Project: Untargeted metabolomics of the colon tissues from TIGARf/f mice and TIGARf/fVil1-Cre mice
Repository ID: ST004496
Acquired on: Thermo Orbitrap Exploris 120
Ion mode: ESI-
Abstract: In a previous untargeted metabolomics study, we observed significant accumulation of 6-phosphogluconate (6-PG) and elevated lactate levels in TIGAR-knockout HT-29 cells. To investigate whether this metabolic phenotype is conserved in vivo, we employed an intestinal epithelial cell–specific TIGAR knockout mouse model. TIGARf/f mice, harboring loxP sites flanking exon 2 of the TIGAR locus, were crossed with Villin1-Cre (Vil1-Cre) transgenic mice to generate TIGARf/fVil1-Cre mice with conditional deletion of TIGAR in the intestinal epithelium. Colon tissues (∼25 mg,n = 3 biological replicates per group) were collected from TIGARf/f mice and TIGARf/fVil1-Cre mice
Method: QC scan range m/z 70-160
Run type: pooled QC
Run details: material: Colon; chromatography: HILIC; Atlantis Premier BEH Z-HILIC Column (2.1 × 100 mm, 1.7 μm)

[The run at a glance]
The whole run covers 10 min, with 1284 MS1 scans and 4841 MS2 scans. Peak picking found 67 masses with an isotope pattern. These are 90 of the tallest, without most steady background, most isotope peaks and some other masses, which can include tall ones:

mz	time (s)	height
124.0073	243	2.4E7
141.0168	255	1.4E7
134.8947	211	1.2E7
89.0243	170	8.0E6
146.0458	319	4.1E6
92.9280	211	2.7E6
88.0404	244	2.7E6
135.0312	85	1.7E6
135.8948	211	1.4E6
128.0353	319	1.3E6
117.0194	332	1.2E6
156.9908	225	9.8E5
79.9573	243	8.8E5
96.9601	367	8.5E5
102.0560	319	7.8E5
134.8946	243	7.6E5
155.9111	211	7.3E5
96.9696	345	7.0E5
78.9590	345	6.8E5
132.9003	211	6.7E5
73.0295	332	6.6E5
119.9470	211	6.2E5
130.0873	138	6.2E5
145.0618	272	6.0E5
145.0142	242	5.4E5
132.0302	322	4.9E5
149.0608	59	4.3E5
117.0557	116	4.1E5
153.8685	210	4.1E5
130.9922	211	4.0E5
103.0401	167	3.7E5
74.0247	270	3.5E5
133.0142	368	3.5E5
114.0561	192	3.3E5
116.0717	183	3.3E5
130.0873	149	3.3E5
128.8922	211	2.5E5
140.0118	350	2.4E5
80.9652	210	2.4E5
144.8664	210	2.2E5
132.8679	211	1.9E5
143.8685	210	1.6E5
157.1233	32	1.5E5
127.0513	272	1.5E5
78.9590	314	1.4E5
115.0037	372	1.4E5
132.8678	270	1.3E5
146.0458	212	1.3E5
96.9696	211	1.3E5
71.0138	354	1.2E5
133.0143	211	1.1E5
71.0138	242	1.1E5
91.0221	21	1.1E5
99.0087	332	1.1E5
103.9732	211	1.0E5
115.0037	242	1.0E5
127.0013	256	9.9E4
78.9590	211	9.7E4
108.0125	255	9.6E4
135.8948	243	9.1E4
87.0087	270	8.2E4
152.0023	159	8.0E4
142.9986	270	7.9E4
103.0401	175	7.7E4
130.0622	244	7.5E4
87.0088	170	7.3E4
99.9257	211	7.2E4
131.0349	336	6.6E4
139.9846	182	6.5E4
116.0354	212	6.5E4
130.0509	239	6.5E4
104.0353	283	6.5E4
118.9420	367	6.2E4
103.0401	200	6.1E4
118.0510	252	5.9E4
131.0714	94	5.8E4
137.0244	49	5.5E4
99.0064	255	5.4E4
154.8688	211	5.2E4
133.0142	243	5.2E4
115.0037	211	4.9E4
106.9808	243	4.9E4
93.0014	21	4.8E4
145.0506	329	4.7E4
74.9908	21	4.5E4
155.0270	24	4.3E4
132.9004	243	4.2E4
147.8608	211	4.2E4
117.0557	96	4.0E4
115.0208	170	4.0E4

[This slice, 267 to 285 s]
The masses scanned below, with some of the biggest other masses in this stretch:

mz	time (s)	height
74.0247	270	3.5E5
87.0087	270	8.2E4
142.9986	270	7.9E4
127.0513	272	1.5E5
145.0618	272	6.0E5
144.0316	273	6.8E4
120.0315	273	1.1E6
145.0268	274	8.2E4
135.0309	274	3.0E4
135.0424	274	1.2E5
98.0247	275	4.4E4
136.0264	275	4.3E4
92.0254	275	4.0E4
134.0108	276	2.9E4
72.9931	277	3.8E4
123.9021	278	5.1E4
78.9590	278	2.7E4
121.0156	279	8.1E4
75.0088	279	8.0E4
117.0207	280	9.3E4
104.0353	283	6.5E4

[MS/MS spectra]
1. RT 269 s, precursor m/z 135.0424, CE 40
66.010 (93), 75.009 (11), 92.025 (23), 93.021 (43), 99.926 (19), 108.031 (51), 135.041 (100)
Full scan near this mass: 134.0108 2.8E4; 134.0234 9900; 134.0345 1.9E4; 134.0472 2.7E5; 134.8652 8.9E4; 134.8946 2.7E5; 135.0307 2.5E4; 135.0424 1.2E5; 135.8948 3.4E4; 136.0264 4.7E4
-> Likely formula C4H4N6 ([M-H]-, ion C4H3N6-).

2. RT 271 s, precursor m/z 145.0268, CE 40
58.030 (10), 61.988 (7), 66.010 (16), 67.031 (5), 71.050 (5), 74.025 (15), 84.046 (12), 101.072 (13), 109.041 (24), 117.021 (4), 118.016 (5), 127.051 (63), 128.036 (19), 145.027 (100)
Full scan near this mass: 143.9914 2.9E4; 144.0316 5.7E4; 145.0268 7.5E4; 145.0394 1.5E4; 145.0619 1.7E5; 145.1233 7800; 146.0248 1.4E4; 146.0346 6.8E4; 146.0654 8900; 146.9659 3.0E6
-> Fragments with one fitting formula: 74.025 C2H4NO2-, 67.031 C3H3N2-, 58.030 C2H4NO-. Commonly read as 74.025 (glycinate), though other structures fit. The spectrum may be mixed.

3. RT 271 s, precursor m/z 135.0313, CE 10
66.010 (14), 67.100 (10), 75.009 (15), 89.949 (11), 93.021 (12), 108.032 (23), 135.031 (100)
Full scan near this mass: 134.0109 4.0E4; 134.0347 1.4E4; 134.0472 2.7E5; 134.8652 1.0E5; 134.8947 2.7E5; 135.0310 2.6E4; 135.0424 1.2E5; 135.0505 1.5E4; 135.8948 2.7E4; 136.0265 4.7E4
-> Tentative composition C5H3N4O-. This spectrum alone may not be enough to confirm it. The spectrum may be mixed.

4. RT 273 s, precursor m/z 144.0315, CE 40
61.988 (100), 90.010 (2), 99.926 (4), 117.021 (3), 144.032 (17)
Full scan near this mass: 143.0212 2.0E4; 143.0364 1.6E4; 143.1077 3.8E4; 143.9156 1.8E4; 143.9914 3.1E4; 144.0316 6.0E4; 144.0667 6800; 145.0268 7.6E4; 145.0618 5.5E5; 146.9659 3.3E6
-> Tentative composition C6H2N5-. Much of the strong signal is not assigned to this ion. The spectrum may be mixed.

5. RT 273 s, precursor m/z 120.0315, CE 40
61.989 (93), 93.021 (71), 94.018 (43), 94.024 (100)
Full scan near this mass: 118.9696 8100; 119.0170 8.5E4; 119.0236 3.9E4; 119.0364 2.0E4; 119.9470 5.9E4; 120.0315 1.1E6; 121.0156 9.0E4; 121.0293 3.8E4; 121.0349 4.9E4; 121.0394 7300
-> Tentative composition C4H2N5-. Much of the strong signal is not assigned to this ion.

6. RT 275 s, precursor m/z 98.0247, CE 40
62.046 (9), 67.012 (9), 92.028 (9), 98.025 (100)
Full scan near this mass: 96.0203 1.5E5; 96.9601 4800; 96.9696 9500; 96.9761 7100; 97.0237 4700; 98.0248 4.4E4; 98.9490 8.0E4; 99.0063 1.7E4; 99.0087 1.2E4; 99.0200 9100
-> Tentative composition C4H4NO2-.

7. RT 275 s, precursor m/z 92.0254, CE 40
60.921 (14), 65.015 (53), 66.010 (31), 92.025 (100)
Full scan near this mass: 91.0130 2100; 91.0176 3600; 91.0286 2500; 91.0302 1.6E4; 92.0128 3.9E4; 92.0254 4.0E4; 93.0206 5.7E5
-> Likely formula C4H3N3 ([M-H]-, ion C4H2N3-). The spectrum may be mixed.
Annotated peaks:
- m/z 65.015 C3HN2- (loss of HCN)
- m/z 92.025 C4H2N3- (precursor)

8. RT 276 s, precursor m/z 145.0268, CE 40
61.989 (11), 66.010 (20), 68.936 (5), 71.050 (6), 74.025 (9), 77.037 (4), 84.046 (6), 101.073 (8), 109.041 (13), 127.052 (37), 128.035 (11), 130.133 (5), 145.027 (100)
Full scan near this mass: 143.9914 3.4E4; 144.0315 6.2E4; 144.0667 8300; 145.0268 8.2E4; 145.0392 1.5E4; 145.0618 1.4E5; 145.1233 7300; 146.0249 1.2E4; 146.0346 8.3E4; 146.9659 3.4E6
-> Fragments with one fitting formula: 74.025 C2H4NO2-. Commonly read as 74.025 (glycinate), though other structures fit. The spectrum may be mixed.

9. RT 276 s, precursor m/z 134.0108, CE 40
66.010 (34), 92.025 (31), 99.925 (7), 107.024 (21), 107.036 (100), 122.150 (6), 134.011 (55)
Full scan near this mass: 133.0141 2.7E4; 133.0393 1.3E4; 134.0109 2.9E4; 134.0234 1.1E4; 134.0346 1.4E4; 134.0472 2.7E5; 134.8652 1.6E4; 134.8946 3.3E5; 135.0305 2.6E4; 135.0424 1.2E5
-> No confident match or formula. The spectrum may be mixed.

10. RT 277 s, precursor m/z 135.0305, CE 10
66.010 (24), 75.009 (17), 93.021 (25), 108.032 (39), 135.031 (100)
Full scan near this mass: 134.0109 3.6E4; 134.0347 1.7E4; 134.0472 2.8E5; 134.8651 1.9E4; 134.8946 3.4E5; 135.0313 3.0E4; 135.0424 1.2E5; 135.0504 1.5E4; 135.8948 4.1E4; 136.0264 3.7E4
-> Composition C4H7O5-; not identified further. The spectrum may be mixed.

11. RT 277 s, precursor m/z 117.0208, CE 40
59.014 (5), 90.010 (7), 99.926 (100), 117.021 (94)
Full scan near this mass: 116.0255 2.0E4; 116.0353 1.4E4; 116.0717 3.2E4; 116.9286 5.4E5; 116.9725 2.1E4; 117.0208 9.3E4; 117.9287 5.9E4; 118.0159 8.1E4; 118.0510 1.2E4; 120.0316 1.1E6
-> Reads as inorganic or metal-containing ion. A better scan would help confirm this. The spectrum may be mixed.

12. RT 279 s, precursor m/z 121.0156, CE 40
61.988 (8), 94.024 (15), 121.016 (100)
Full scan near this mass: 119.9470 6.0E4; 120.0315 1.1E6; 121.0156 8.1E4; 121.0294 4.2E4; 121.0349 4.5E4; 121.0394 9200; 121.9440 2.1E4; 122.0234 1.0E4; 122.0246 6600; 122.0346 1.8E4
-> Tentative composition C4HN4O-. A better scan would help confirm this. The spectrum may be mixed.

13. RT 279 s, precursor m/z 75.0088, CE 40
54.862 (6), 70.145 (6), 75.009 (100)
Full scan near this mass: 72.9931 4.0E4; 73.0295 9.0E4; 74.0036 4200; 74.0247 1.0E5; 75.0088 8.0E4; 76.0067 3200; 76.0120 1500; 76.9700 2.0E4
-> Composition C2H3O3-; not identified further. This ion alone may not settle the call.

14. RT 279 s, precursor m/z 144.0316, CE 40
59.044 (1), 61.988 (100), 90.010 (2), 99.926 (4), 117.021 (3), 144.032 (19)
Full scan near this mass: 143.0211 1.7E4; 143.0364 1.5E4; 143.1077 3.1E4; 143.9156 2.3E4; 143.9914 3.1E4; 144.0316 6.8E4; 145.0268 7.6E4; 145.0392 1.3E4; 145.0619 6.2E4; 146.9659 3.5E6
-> Tentative composition C6H2N5-. Much of the strong signal is not assigned to this ion. The spectrum may be mixed.

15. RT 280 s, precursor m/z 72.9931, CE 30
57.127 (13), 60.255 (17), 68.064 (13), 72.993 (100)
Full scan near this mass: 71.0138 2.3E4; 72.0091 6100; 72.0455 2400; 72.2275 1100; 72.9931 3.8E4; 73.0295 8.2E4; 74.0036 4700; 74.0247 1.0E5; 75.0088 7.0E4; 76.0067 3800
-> Composition C2HO3-; not identified further. This ion alone may not settle the call. The spectrum may be mixed.

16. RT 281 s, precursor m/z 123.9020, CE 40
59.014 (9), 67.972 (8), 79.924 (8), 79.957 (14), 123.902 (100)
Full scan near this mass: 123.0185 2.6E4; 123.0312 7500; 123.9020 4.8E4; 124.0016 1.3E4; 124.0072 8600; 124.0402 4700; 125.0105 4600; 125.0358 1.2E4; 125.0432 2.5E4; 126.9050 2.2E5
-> Reads as inorganic or metal-containing ion.

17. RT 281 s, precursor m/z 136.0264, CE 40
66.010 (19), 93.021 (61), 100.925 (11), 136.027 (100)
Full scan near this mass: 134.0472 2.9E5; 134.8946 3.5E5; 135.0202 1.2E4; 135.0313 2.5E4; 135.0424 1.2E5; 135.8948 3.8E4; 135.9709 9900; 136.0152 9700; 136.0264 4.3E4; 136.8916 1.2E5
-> Likely formula C4H3N5O ([M-H]-, ion C4H2N5O-).

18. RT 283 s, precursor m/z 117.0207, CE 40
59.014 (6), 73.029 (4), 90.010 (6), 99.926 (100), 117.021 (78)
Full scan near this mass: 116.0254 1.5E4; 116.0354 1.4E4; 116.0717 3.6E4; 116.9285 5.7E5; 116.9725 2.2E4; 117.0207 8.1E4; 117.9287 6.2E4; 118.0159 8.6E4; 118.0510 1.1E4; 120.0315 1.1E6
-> Reads as inorganic or metal-containing ion. The spectrum may be mixed.

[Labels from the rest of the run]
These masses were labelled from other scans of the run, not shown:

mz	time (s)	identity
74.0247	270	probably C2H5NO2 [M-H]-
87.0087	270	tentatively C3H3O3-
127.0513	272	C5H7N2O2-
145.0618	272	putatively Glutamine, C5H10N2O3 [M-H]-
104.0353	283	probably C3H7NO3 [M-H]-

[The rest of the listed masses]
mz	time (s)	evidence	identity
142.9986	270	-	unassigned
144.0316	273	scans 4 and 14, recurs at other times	tentatively C6H2N5- (the spectrum may be mixed) (perhaps background, or a peak's tail)
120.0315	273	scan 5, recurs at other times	tentatively C4H2N5- (the spectrum may be mixed) (perhaps background, or a peak's tail)
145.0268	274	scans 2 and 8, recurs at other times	unassigned (perhaps background, or a peak's tail)
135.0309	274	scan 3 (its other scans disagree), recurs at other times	tentatively C5H3N4O- (the spectrum may be mixed) (perhaps background, or a peak's tail)
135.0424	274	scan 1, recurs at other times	probably C4H4N6 [M-H]- (perhaps background, or a peak's tail)
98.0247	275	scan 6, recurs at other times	tentatively C4H4NO2- (perhaps background, or a peak's tail)
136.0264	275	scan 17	probably C4H3N5O [M-H]-
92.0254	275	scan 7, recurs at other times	probably C4H3N3 [M-H]- (the spectrum may be mixed) (perhaps background, or a peak's tail)
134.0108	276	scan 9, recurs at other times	unassigned (perhaps background, or a peak's tail)
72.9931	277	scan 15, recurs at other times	probably C2HO3- (the spectrum may be mixed) (perhaps background, or a peak's tail)
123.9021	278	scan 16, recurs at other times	probably an inorganic or metal-containing ion (perhaps background, or a peak's tail)
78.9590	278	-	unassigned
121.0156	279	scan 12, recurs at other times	tentatively C4HN4O- (the spectrum may be mixed) (perhaps background, or a peak's tail)
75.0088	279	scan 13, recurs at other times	probably C2H3O3- (perhaps background, or a peak's tail)
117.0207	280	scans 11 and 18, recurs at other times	probably an inorganic or metal-containing ion (perhaps background, or a peak's tail)